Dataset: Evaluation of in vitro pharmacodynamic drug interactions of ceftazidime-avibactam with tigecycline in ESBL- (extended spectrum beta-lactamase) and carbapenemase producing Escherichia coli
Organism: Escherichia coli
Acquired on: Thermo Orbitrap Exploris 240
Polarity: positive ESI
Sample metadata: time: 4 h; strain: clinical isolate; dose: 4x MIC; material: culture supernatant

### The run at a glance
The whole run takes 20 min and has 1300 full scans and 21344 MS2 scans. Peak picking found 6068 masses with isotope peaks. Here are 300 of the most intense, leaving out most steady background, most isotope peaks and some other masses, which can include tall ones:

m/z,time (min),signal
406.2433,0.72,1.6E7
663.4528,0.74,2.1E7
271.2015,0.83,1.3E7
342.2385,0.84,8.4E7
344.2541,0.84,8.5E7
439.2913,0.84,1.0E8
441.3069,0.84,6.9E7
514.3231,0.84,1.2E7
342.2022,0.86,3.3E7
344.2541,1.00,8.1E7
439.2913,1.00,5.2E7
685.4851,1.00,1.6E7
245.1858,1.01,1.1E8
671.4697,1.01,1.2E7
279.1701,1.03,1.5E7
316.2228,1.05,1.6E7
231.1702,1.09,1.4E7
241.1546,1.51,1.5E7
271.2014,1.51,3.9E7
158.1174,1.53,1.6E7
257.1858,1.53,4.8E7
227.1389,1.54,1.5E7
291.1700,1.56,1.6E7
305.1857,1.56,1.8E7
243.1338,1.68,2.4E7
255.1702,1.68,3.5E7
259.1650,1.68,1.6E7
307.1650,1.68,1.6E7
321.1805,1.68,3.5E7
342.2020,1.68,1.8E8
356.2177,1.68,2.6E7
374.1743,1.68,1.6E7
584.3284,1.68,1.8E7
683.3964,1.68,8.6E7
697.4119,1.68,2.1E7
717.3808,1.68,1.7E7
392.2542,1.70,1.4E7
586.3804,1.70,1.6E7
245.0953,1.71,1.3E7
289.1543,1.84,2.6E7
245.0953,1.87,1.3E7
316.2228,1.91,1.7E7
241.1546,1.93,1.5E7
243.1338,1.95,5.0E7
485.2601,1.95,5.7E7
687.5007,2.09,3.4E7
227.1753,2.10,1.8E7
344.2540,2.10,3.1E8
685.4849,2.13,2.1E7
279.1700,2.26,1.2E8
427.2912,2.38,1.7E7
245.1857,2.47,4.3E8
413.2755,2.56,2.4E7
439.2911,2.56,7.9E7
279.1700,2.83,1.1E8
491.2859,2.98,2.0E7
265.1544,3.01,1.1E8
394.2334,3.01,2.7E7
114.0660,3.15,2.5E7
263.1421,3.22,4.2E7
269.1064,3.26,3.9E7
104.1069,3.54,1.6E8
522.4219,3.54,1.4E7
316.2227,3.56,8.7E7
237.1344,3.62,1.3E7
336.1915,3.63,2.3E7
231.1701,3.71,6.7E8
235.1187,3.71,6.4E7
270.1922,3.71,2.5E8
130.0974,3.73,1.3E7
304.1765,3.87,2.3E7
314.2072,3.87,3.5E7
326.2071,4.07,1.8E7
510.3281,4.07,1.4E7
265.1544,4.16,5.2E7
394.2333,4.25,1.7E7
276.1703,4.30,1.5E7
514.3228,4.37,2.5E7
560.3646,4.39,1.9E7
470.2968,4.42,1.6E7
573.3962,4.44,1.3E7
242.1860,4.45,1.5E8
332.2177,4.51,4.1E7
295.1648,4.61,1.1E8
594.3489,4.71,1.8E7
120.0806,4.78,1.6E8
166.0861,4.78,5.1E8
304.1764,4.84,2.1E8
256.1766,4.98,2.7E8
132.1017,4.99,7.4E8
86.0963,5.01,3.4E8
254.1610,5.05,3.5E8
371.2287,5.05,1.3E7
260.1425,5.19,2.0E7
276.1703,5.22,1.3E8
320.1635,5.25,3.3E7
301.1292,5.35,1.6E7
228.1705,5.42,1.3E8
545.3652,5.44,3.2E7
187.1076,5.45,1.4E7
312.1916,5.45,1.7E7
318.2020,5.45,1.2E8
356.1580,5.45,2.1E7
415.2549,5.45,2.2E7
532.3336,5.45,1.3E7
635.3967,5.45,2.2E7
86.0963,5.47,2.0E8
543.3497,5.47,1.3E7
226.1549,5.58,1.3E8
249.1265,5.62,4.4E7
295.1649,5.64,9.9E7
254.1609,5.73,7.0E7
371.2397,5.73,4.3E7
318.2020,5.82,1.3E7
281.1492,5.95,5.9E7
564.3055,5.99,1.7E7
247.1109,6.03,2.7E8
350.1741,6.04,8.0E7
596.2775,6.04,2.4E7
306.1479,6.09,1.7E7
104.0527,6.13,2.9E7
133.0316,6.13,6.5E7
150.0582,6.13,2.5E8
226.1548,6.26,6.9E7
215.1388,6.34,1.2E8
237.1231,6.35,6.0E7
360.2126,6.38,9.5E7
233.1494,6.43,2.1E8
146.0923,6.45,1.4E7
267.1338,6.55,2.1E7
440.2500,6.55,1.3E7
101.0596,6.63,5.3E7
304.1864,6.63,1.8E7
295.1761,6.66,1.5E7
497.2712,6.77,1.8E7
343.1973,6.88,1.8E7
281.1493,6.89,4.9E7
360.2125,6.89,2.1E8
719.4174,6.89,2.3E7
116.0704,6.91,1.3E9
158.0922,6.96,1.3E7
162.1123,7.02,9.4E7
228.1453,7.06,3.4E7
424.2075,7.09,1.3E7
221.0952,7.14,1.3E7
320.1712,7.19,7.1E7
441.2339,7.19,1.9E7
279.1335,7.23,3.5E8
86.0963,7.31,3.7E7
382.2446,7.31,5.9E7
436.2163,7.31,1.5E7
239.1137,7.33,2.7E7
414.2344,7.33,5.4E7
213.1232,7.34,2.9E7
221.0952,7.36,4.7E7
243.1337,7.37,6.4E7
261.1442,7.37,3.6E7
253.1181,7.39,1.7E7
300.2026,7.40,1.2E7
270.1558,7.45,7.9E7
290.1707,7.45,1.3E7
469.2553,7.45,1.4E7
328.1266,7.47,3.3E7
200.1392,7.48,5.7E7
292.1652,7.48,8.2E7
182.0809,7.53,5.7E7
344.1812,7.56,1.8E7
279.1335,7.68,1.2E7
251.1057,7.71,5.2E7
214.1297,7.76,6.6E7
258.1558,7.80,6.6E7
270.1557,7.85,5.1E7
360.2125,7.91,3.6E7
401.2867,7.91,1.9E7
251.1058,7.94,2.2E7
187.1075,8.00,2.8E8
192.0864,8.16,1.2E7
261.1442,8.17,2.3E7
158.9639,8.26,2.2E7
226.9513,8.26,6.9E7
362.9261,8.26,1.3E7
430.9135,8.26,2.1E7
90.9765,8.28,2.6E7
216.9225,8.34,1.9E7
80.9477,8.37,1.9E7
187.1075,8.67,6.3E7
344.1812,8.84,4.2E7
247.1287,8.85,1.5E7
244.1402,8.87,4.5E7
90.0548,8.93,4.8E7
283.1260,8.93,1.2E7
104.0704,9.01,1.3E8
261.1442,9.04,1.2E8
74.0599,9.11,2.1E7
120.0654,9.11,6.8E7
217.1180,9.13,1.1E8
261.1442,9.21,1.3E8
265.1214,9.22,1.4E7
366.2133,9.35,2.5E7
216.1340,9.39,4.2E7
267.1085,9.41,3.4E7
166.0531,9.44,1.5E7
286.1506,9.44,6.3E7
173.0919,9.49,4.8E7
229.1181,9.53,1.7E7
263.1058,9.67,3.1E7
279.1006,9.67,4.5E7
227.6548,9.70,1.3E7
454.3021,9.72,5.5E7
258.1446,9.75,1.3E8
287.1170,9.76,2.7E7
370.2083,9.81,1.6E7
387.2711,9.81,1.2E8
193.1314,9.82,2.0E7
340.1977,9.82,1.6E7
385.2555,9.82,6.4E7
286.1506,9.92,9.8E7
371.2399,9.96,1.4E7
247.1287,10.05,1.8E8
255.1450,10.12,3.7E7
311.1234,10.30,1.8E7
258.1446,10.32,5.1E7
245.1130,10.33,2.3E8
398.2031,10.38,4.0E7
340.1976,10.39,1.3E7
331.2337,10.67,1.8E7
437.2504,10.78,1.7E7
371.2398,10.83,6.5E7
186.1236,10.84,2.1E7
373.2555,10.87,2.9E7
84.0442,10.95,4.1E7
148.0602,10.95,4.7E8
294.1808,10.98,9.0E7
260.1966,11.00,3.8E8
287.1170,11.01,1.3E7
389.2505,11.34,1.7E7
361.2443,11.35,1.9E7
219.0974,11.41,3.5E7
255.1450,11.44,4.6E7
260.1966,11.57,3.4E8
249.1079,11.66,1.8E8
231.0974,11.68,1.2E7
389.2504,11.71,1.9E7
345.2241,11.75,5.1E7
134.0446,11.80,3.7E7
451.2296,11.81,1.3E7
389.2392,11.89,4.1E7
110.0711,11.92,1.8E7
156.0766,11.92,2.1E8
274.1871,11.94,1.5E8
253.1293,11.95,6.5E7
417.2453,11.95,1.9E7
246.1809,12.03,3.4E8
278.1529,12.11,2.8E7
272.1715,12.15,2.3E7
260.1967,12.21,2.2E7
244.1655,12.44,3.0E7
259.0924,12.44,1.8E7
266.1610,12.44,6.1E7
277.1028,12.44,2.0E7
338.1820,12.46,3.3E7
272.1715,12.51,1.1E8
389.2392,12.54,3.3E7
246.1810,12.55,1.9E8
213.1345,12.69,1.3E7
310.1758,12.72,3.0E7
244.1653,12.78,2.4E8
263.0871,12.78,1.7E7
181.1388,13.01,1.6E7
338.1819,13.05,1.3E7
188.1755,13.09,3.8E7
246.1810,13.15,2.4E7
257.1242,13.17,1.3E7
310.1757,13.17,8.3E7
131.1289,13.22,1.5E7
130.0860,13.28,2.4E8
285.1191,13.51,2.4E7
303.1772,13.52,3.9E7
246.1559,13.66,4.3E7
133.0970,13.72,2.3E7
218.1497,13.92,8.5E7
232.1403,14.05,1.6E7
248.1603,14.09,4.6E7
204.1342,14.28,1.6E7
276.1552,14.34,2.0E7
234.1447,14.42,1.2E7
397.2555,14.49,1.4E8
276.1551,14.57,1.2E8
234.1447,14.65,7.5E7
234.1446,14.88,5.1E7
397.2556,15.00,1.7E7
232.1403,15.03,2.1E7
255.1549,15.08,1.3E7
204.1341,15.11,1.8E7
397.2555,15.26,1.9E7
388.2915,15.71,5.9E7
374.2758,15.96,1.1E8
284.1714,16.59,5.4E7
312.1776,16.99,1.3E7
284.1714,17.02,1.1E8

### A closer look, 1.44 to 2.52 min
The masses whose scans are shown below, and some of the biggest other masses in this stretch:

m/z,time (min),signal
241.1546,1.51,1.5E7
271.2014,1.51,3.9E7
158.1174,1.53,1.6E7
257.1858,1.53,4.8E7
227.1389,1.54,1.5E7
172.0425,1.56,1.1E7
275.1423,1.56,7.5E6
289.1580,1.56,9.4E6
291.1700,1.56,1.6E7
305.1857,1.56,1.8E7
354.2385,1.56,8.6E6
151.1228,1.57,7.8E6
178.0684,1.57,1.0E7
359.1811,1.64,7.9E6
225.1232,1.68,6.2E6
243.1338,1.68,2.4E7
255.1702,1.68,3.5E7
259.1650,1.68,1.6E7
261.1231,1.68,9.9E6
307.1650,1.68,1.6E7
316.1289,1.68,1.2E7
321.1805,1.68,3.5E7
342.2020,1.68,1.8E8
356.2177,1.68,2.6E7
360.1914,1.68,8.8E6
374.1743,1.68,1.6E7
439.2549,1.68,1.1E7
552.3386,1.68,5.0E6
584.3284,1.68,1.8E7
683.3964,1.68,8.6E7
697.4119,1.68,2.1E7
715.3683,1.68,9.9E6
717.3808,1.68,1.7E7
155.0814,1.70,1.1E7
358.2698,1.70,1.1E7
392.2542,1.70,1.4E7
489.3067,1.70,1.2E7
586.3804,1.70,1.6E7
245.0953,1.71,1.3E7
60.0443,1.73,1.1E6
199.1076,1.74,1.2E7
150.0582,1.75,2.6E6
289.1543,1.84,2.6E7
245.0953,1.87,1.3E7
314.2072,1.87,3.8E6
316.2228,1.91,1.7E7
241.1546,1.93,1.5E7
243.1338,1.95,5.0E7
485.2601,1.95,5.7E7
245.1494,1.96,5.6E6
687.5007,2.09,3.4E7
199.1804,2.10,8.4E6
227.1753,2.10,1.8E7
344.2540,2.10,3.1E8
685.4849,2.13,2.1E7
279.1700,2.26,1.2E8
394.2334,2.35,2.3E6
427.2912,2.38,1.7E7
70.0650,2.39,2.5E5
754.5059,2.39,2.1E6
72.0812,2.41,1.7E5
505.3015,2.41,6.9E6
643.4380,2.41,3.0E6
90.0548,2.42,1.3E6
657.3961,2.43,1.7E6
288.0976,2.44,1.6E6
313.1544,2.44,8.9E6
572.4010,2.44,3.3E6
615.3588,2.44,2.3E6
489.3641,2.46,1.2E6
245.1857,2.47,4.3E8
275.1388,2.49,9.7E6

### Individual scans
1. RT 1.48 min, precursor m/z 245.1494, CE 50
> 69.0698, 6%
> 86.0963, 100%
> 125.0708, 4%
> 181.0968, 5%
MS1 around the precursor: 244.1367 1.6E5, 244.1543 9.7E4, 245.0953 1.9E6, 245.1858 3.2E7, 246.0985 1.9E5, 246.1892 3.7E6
C11H21N2O4+; most likely C11H20N2O4 as [M+H]+. No structure assigned. Likely class: Carboxylic acids and derivatives. The spectrum may be mixed.
Assigned peaks: 69.0698 C5H9+; 86.0963 C5H12N+; 125.0708 C6H9N2O+; 181.0968 C9H13N2O2+

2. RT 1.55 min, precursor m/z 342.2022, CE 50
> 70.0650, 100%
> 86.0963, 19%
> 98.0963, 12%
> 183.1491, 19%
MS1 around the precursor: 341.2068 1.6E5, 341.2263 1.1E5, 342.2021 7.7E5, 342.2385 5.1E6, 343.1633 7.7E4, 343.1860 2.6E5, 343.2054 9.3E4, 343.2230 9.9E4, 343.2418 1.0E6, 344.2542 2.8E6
C16H28N3O5+; most likely C16H27N3O5 as [M+H]+. No structure assigned.
Assigned peaks: 70.0650 C4H8N+; 86.0963 C5H12N+; 98.0963 C6H12N+; 183.1491 C10H19N2O+

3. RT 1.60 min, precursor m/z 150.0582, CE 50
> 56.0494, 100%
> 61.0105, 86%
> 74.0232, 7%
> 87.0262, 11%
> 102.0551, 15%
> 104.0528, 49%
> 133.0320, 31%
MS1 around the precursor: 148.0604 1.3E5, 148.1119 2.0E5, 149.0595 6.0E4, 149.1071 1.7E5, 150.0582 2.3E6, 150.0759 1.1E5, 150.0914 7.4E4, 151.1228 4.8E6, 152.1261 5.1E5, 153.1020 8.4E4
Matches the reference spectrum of Methionine. Formula C5H11NO2S, ion [M+H]+, structure OC(=O)C(N)CCSC. Class: Organic acids and derivatives / Carboxylic acids and derivatives.
Assigned peaks: 56.0494 C3H6N+ loss of C2H6O2S; 61.0105 C2H5S+ loss of C3H7NO2; 74.0232 C2H4NO2+ loss of C3H8S; 87.0262 C4H7S+ loss of CH5NO2; 102.0551 C4H8NO2+ loss of CH4S; 104.0528 C4H10NS+ loss of CH2O2; 133.0320 C5H9O2S+ loss of NH3

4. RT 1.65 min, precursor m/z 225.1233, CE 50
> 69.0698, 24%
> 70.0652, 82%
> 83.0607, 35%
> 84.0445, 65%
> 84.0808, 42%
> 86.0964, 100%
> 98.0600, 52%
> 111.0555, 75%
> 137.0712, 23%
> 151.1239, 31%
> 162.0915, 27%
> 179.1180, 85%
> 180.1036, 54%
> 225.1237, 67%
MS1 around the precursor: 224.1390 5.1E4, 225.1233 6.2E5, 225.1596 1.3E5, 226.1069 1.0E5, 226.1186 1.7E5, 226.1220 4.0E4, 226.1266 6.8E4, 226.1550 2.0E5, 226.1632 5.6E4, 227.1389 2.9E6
The ion is C11H17N2O3+. Likely class: Carboxylic acids and derivatives.
Assigned peaks: 69.0698 C5H9+; 70.0652 C4H8N+; 83.0607 C4H7N2+; 84.0445 C4H6NO+; 84.0808 C5H10N+; 86.0964 C5H12N+; 98.0600 C5H8NO+; 111.0555 C5H7N2O+; 137.0712 C7H9N2O+ loss of C4H8O2; 162.0915 C10H12NO+ loss of CH5NO2; 179.1180 C10H15N2O+ loss of CH2O2; 225.1237 C11H17N2O3+ precursor

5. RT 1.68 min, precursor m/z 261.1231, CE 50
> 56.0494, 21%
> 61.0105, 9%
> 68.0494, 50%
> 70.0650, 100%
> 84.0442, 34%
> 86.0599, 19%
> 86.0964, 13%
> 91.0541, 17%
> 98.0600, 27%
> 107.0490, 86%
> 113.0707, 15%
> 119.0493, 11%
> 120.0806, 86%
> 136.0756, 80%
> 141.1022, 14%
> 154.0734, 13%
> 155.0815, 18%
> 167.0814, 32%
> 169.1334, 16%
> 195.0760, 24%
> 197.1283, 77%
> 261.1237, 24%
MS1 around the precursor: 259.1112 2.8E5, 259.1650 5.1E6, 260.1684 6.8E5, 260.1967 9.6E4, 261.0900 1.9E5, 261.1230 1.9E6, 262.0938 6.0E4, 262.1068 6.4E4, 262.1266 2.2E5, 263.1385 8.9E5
C14H16N2O3, [M+H]+: cyclo(tyrosyl-prolyl) or an isomer (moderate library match). O=C1NC(Cc2ccc(O)cc2)C(=O)N2CCCC12. Belongs to Organic acids and derivatives > Carboxylic acids and derivatives.
Assigned peaks: 56.0494 C3H6N+; 68.0494 C4H6N+; 70.0650 C4H8N+; 84.0442 C4H6NO+; 86.0599 C4H8NO+; 86.0964 C5H12N+; 91.0541 C7H7+; 98.0600 C5H8NO+; 107.0490 C7H7O+; 113.0707 C5H9N2O+; 119.0493 C8H7O+; 120.0806 C8H10N+; 136.0756 C8H10NO+; 141.1022 C7H13N2O+; 154.0734 C7H10N2O2+•; 261.1237 C14H17N2O3+ precursor

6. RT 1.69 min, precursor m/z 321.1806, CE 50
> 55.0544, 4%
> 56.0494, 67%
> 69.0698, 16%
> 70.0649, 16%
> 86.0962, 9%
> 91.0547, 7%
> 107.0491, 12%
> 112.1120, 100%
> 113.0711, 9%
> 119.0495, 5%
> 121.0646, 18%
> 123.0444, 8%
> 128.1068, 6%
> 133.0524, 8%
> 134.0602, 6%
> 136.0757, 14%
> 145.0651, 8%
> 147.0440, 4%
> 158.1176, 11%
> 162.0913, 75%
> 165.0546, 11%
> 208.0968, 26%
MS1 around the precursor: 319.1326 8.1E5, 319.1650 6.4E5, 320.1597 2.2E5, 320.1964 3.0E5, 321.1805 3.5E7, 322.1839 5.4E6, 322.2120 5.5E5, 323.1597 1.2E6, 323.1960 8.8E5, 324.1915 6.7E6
C17H25N2O4+; most likely C17H24N2O4 as [M+H]+. No structure assigned. Likely class: Carboxylic acids and derivatives.
Assigned peaks: 55.0544 C4H7+; 56.0494 C3H6N+; 69.0698 C5H9+; 70.0649 C4H8N+; 86.0962 C5H12N+; 91.0547 C7H7+; 107.0491 C7H7O+; 112.1120 C7H14N+; 113.0711 C5H9N2O+; 119.0495 C8H7O+; 121.0646 C8H9O+; 123.0444 C7H7O2+; 128.1068 C7H14NO+; 134.0602 C8H8NO+; 136.0757 C8H10NO+; 145.0651 C10H9O+; 147.0440 C9H7O2+; 158.1176 C8H16NO2+; 162.0913 C10H12NO+; 165.0546 C9H9O3+; 208.0968 C11H14NO3+

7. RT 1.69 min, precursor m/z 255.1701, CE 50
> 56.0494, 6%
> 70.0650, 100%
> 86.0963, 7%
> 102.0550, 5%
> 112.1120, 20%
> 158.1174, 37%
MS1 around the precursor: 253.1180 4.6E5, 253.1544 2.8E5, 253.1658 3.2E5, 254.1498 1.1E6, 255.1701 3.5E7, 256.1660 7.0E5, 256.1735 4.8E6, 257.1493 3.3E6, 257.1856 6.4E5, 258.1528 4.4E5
C13H23N2O3+; most likely C13H22N2O3 as [M+H]+. No structure assigned. Likely class: Carboxylic acids and derivatives.
Assigned peaks: 56.0494 C3H6N+; 70.0650 C4H8N+; 86.0963 C5H12N+; 102.0550 C4H8NO2+; 112.1120 C7H14N+; 158.1174 C8H16NO2+ loss of C5H7NO

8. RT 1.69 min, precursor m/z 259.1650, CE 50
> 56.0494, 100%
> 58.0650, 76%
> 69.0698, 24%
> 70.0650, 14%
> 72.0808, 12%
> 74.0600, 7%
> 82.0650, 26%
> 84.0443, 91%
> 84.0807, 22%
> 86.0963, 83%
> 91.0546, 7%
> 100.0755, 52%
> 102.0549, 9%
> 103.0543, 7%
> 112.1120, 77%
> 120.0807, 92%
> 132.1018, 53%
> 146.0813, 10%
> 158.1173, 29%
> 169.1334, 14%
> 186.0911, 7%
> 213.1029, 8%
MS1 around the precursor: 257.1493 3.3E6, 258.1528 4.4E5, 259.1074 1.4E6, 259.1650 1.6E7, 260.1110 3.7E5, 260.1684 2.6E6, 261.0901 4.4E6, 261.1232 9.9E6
The ion is C12H23N2O4+. Likely class: Carboxylic acids and derivatives.
Assigned peaks: 56.0494 C3H6N+; 58.0650 C3H8N+; 69.0698 C5H9+; 70.0650 C4H8N+; 72.0808 C4H10N+; 74.0600 C3H8NO+; 82.0650 C5H8N+; 84.0443 C4H6NO+; 84.0807 C5H10N+; 86.0963 C5H12N+; 91.0546 C7H7+; 100.0755 C5H10NO+; 102.0549 C4H8NO2+; 103.0543 C8H7+; 112.1120 C7H14N+; 120.0807 C8H10N+; 132.1018 C6H14NO2+; 146.0813 C6H12NO3+; 158.1173 C8H16NO2+; 169.1334 C9H17N2O+ loss of C3H6O3

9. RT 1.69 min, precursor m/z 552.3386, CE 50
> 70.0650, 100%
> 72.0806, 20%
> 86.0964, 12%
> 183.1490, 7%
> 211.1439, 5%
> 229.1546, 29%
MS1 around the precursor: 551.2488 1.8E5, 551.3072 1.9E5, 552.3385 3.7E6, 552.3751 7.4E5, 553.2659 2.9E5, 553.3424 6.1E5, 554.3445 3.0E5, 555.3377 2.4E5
The ion is C27H46N5O7+.
Assigned peaks: 70.0650 C4H8N+; 72.0806 C4H10N+; 86.0964 C5H12N+; 183.1490 C10H19N2O+; 211.1439 C11H19N2O2+; 229.1546 C11H21N2O3+

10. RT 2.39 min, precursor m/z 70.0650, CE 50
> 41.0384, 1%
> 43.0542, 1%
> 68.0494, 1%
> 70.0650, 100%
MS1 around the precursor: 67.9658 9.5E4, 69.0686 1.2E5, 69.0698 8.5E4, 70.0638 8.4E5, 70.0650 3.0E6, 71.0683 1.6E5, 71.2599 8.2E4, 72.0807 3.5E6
The ion is C4H8N+.
Assigned peaks: 41.0384 C3H5+ loss of CH3N; 43.0542 C3H7+ loss of HCN; 70.0650 C4H8N+ precursor

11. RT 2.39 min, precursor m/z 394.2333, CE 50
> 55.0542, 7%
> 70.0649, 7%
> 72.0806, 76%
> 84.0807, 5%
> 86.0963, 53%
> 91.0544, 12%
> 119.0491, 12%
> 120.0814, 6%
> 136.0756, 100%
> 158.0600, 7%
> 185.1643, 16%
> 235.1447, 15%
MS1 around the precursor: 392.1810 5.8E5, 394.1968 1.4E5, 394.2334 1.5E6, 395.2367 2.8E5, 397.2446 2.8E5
Tentatively Tyr-Val-Leu, CC(C)CC(NC(=O)C(NC(=O)C(N)Cc1ccc(O)cc1)C(C)C)C(=O)O or a related isomer (C20H31N3O5, [M+H]+).
Assigned peaks: 55.0542 C4H7+; 70.0649 C4H8N+; 72.0806 C4H10N+; 84.0807 C5H10N+; 86.0963 C5H12N+; 91.0544 C7H7+; 119.0491 C8H7O+; 120.0814 C8H10N+; 136.0756 C8H10NO+; 158.0600 C10H8NO+; 185.1643 C10H21N2O+; 235.1447 C13H19N2O2+
Candidates for C20H31N3O5 [M+H]+, with the chance of each: Tyr-Val-Leu, CC(C)CC(NC(=O)C(NC(=O)C(N)Cc1ccc(O)cc1)C(C)C)C(=O)O 25%; Tyr-Val-Ile, CCC(C)C(NC(=O)C(NC(=O)C(N)Cc1ccc(O)cc1)C(C)C)C(=O)O 7%; none of these 68%

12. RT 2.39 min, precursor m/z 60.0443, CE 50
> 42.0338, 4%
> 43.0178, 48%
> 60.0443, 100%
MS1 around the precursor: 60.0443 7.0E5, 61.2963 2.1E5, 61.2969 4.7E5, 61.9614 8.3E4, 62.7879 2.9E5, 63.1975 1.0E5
The ion is C2H6NO+. Likely class: Carboximidic acids and derivatives.
Assigned peaks: 42.0338 C2H4N+ loss of H2O; 43.0178 C2H3O+ loss of NH3; 60.0443 C2H6NO+ precursor

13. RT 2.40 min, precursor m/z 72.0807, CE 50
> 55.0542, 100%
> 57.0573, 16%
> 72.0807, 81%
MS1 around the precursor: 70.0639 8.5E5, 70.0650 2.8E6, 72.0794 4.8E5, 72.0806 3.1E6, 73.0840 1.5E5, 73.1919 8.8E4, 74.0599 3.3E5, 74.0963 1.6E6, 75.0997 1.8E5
The ion is C4H10N+. May be an in-source fragment.
Assigned peaks: 55.0542 C4H7+ loss of NH3; 72.0807 C4H10N+ precursor

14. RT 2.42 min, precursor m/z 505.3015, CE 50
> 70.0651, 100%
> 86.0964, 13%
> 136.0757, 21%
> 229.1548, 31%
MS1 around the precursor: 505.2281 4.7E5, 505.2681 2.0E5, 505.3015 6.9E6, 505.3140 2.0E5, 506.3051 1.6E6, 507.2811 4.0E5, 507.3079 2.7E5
Tentatively CCC(C)C(NC(=O)C1CCCN1C(=O)C(NC(=O)C(N)Cc1ccc(O)cc1)C(C)CC)C(=O)O or a related isomer (C26H40N4O6, [M+H]+).
Assigned peaks: 70.0651 C4H8N+; 86.0964 C5H12N+; 136.0757 C8H10NO+; 229.1548 C11H21N2O3+

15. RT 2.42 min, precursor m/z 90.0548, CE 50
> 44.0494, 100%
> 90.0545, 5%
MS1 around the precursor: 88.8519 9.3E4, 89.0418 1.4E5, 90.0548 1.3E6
C3H8NO2+; most likely C3H7NO2 as [M+H]+. No structure assigned. This scan alone may not settle the call.
Assigned peaks: 44.0494 C2H6N+ loss of CH2O2; 90.0545 C3H8NO2+ precursor
Candidates for C3H7NO2 [M+H]+, with the chance of each: Sarcosine, CNCC(=O)O 33%; none of these 67%

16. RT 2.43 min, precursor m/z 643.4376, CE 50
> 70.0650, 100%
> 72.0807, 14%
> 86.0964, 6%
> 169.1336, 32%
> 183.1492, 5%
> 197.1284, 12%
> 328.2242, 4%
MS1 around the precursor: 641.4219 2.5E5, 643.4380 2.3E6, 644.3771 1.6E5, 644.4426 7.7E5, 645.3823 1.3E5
Tentative composition C31H59N6O8+.
Assigned peaks: 70.0650 C4H8N+; 72.0807 C4H10N+; 86.0964 C5H12N+; 169.1336 C9H17N2O+; 183.1492 C10H19N2O+; 197.1284 C10H17N2O2+

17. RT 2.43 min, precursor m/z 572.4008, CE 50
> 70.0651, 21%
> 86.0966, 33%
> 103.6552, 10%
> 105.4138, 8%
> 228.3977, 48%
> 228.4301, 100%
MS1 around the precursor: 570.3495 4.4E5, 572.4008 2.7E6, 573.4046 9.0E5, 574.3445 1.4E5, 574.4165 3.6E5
Tentative composition C28H54N5O7+. Some main peaks are unassigned, so the spectrum may be mixed.

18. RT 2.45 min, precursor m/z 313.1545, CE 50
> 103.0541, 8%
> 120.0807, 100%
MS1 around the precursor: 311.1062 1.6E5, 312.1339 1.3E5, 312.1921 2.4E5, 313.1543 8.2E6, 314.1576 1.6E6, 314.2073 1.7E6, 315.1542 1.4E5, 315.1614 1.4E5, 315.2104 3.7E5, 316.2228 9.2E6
Likely Phe-Phe, NC(Cc1ccccc1)C(=O)NC(Cc1ccccc1)C(=O)O or a close isomer (C18H20N2O3, [M+H]+). Likely class: Carboxylic acids and derivatives.
Assigned peaks: 103.0541 C8H7+; 120.0807 C8H10N+

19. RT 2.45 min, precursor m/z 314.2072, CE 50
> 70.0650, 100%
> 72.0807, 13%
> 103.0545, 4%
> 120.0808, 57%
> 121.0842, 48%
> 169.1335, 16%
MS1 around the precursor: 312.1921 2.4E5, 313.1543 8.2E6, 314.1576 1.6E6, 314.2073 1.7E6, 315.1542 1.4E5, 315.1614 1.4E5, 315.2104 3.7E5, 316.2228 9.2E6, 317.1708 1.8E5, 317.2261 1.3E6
Tentatively Pro-Val-Val, CC(C)C(NC(=O)C(NC(=O)C1CCCN1)C(C)C)C(=O)O or a related isomer (C15H27N3O4, [M+H]+).
Assigned peaks: 70.0650 C4H8N+; 72.0807 C4H10N+; 103.0545 C8H7+; 120.0808 C8H10N+; 169.1335 C9H17N2O+

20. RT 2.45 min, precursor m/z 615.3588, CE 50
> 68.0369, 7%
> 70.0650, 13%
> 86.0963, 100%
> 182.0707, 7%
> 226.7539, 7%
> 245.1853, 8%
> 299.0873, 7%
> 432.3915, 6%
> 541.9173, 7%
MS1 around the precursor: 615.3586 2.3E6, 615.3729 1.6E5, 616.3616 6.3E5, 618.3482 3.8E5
Tentative formulas, best first: C29H51N4O10+ 0.10. Low-mass fragments fit 86.0963 C5H12N+, 70.0650 C4H8N+. Commonly read as 86.0963 (leucine or isoleucine immonium), though other structures fit.

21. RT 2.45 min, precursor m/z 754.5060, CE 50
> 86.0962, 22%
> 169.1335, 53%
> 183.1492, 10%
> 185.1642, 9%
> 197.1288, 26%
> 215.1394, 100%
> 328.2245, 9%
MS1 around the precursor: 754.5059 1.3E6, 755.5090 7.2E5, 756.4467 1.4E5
Tentative composition C37H68N7O9+.
Assigned peaks: 86.0962 C5H12N+; 169.1335 C9H17N2O+; 183.1492 C10H19N2O+; 185.1642 C10H21N2O+; 197.1288 C10H17N2O2+; 215.1394 C10H19N2O3+; 328.2245 C17H26N7+

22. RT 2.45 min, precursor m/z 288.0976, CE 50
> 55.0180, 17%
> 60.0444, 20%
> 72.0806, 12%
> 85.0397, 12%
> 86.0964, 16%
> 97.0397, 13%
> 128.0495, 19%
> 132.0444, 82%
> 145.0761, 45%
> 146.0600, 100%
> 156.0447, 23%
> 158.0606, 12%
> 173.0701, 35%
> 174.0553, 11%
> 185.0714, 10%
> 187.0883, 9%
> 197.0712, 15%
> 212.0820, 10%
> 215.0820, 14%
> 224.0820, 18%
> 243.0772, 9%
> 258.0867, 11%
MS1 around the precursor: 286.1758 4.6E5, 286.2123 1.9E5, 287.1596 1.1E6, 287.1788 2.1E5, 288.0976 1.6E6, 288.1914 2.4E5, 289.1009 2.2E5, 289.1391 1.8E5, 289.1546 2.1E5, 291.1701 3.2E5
C14H14N3O4+; most likely C14H13N3O4 as [M+H]+. No structure assigned.
Assigned peaks: 55.0180 C3H3O+; 60.0444 C2H6NO+; 85.0397 C3H5N2O+; 97.0397 C4H5N2O+; 128.0495 C9H6N+; 132.0444 C8H6NO+; 145.0761 C9H9N2+; 146.0600 C9H8NO+; 156.0447 C10H6NO+; 158.0606 C10H8NO+; 173.0701 C10H9N2O+; 174.0553 C10H8NO2+; 185.0714 C11H9N2O+; 197.0712 C12H9N2O+ loss of C2H5NO3; 212.0820 C12H10N3O+ loss of C2H4O3; 215.0820 C12H11N2O2+ loss of C2H3NO2; 224.0820 C13H10N3O+ loss of CH2O2 + H2O; 243.0772 C13H11N2O3+ loss of CH3NO; 258.0867 C13H12N3O3+ loss of CH2O

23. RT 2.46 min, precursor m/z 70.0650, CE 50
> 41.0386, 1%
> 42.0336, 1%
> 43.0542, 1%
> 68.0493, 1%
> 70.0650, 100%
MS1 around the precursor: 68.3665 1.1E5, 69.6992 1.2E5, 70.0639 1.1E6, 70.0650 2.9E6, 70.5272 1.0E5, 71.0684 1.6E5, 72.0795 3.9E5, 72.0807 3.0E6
Appears at about the same time as scan 14, which has this ion among its fragments, so it may be a piece formed before the scan. Without that clue: C4H8N+; most likely C4H7N as [M+H]+. No structure assigned.
Assigned peaks: 41.0386 C3H5+ loss of CH3N; 42.0336 C2H4N+ loss of C2H4; 43.0542 C3H7+ loss of HCN; 70.0650 C4H8N+ precursor
Candidates for C4H7N [M+H]+, with the chance of each: 1-Pyrroline, C1=NCCC1 20%; none of these 80%

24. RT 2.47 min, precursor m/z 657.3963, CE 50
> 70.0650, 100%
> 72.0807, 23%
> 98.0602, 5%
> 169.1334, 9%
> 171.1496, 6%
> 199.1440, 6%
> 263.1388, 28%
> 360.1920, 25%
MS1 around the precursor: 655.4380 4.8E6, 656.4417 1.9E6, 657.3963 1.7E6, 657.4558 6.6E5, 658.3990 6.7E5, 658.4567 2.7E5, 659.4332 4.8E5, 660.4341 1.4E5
Tentatively CC(C)C(N)C(=O)NC(C(=O)NC(C(=O)N1CCCC1C(=O)N1CCCC1C(=O)NC(Cc1ccccc1)C(=O)O)C(C)C)C(C)C or a related isomer (C34H52N6O7, [M+H]+). Likely class: Polypeptides.
Assigned peaks: 70.0650 C4H8N+; 72.0807 C4H10N+; 98.0602 C5H8NO+; 169.1334 C9H17N2O+; 171.1496 C9H19N2O+; 199.1440 C10H19N2O2+; 263.1388 C14H19N2O3+; 360.1920 C19H26N3O4+

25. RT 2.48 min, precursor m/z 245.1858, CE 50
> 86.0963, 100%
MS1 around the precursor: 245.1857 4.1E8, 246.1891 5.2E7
C12H25N2O3+; most likely C12H24N2O3 as [M+H]+. No structure assigned. Likely class: Carboxylic acids and derivatives.
Assigned peaks: 86.0963 C5H12N+
Candidates for C12H24N2O3 [M+H]+, with the chance of each: Isoleucylisoleucine, CCC(C)C(N)C(=O)NC(C(=O)O)C(C)CC 6%; Leucylleucine, CC(C)CC(N)C(=O)NC(CC(C)C)C(=O)O 5%; H-Leu-Ile-OH, CCC(C)C(NC(=O)C(N)CC(C)C)C(=O)O 5%; H-Ile-Leu-OH, CCC(C)C(N)C(=O)NC(CC(C)C)C(=O)O 4%; none of these 80%

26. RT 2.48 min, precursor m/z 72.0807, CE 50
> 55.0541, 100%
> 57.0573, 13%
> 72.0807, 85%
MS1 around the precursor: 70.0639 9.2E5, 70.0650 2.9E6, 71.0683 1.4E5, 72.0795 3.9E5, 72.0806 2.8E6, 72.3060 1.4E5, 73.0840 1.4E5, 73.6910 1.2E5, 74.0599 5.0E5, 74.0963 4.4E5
Elutes with scan 24, whose fragments include this mass, so it may be a piece formed before the scan. Without that clue: The ion is C4H10N+. May be an in-source fragment.
Assigned peaks: 55.0541 C4H7+ loss of NH3; 72.0807 C4H10N+ precursor

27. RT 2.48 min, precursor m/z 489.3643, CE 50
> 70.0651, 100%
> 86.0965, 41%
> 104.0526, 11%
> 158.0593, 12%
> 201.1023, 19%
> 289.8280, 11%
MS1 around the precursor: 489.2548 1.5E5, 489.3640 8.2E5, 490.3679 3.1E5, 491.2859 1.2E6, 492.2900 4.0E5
Comes out with scan 25, and the two masses fit one molecule, C12H24N2O3, as [M+H]+ there and [2M+H]+ here. That would make the ion C24H49N4O6+.
Assigned peaks: 70.0651 C4H8N+; 86.0965 C5H12N+; 158.0593 C10H8NO+; 201.1023 C12H13N2O+

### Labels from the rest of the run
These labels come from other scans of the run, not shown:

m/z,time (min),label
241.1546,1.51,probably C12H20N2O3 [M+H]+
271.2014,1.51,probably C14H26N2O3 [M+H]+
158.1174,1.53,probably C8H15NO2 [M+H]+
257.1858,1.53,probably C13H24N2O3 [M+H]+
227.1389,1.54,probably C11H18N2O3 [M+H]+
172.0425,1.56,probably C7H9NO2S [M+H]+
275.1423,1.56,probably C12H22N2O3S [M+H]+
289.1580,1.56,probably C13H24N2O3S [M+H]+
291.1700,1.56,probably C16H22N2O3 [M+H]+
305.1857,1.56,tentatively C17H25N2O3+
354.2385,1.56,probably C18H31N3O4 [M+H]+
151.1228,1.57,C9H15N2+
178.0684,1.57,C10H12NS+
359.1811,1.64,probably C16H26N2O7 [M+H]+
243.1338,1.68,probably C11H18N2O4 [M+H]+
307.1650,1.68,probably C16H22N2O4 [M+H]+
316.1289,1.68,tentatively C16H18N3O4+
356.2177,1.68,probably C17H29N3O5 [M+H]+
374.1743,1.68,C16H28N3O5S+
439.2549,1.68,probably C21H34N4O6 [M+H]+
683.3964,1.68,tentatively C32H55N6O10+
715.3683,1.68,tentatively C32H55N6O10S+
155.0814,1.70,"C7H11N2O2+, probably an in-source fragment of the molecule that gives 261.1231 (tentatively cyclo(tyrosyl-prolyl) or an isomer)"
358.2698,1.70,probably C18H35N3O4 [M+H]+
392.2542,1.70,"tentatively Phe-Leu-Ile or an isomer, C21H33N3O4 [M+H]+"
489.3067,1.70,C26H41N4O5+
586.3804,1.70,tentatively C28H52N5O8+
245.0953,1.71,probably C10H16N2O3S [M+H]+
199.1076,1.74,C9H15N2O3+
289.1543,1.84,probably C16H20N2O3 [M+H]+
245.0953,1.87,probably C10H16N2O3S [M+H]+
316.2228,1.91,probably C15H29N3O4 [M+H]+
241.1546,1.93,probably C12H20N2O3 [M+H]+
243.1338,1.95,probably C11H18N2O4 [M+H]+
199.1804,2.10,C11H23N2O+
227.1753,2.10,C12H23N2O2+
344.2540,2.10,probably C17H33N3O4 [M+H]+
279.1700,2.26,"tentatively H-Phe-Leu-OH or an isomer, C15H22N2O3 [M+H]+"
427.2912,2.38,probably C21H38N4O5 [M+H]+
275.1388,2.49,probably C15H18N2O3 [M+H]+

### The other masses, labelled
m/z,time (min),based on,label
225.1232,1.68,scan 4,C11H17N2O3+
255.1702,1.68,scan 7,probably C13H22N2O3 [M+H]+
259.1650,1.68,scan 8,C12H23N2O4+
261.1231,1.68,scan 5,"tentatively cyclo(tyrosyl-prolyl) or an isomer, C14H16N2O3 [M+H]+"
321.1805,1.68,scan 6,probably C17H24N2O4 [M+H]+
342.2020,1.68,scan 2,probably C16H27N3O5 [M+H]+
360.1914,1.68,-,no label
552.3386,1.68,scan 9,C27H46N5O7+
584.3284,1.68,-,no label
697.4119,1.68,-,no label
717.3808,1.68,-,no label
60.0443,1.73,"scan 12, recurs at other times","C2H6NO+ (perhaps background, or a peak's tail)"
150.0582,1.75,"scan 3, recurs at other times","putatively Methionine, C5H11NO2S [M+H]+ (perhaps background, or a peak's tail)"
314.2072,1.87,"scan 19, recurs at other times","tentatively Pro-Val-Val or an isomer, C15H27N3O4 [M+H]+ (perhaps background, or a peak's tail)"
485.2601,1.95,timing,probably [2M+H]+ of the molecule that gives 243.1338 (C11H18N2O4)
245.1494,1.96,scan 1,probably C11H20N2O4 [M+H]+ (the spectrum may be mixed)
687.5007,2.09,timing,probably [2M+H]+ of the molecule that gives 344.2540 (C17H33N3O4)
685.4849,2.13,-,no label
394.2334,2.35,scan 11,"tentatively Tyr-Val-Leu or an isomer, C20H31N3O5 [M+H]+"
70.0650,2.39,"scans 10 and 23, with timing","C4H8N+, probably an in-source fragment of the molecule that gives 505.3015 (C26H40N4O6)"
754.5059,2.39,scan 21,tentatively C37H68N7O9+
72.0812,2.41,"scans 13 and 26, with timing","C4H10N+, probably an in-source fragment of the molecule that gives 657.3961 (C34H52N6O7)"
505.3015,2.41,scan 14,"tentatively CCC(C)C(NC(=O)C1CCCN1C(=O)C(NC(=O)C(N)Cc1ccc(O)cc1)C(C)CC)C(=O)O or an isomer, C26H40N4O6 [M+H]+"
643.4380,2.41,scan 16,tentatively C31H59N6O8+
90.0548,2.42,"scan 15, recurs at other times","probably C3H7NO2 [M+H]+ (perhaps background, or a peak's tail)"
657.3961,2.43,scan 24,"tentatively CC(C)C(N)C(=O)NC(C(=O)NC(C(=O)N1CCCC1C(=O)N1CCCC1C(=O)NC(Cc1ccccc1)C(=O)O)C(C)C)C(C)C or an isomer, C34H52N6O7 [M+H]+"
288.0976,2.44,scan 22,probably C14H13N3O4 [M+H]+
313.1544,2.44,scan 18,"likely Phe-Phe or an isomer, C18H20N2O3 [M+H]+"
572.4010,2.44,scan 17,tentatively C28H54N5O7+ (the spectrum may be mixed)
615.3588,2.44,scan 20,no label
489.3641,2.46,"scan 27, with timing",probably [2M+H]+ of the molecule that gives 245.1857 (C12H24N2O3)
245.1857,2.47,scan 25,probably C12H24N2O3 [M+H]+

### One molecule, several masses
- At 1.68 min, 2 masses probably come from one molecule, tentatively cyclo(tyrosyl-prolyl) or an isomer (C14H16N2O3): 261.1231 [M+H]+ and 155.0814 fragment.
- At 1.95 min, 2 masses probably come from one molecule, C11H18N2O4: 243.1338 [M+H]+ and 485.2601 [2M+H]+.
- At 2.10 min, 2 masses probably come from one molecule, C17H33N3O4: 344.2540 [M+H]+ and 687.5007 [2M+H]+.
- At 2.41 min, 2 masses probably come from one molecule, tentatively CCC(C)C(NC(=O)C1CCCN1C(=O)C(NC(=O)C(N)Cc1ccc(O)cc1)C(C)CC)C(=O)O or an isomer (C26H40N4O6): 505.3015 [M+H]+ and 70.0650 fragment.
- At 2.43 min, 2 masses probably come from one molecule, tentatively CC(C)C(N)C(=O)NC(C(=O)NC(C(=O)N1CCCC1C(=O)N1CCCC1C(=O)NC(Cc1ccccc1)C(=O)O)C(C)C)C(C)C or an isomer (C34H52N6O7): 657.3961 [M+H]+ and 72.0812 fragment.
- At 2.47 min, 2 masses probably come from one molecule, C12H24N2O3: 245.1857 [M+H]+ and 489.3641 [2M+H]+.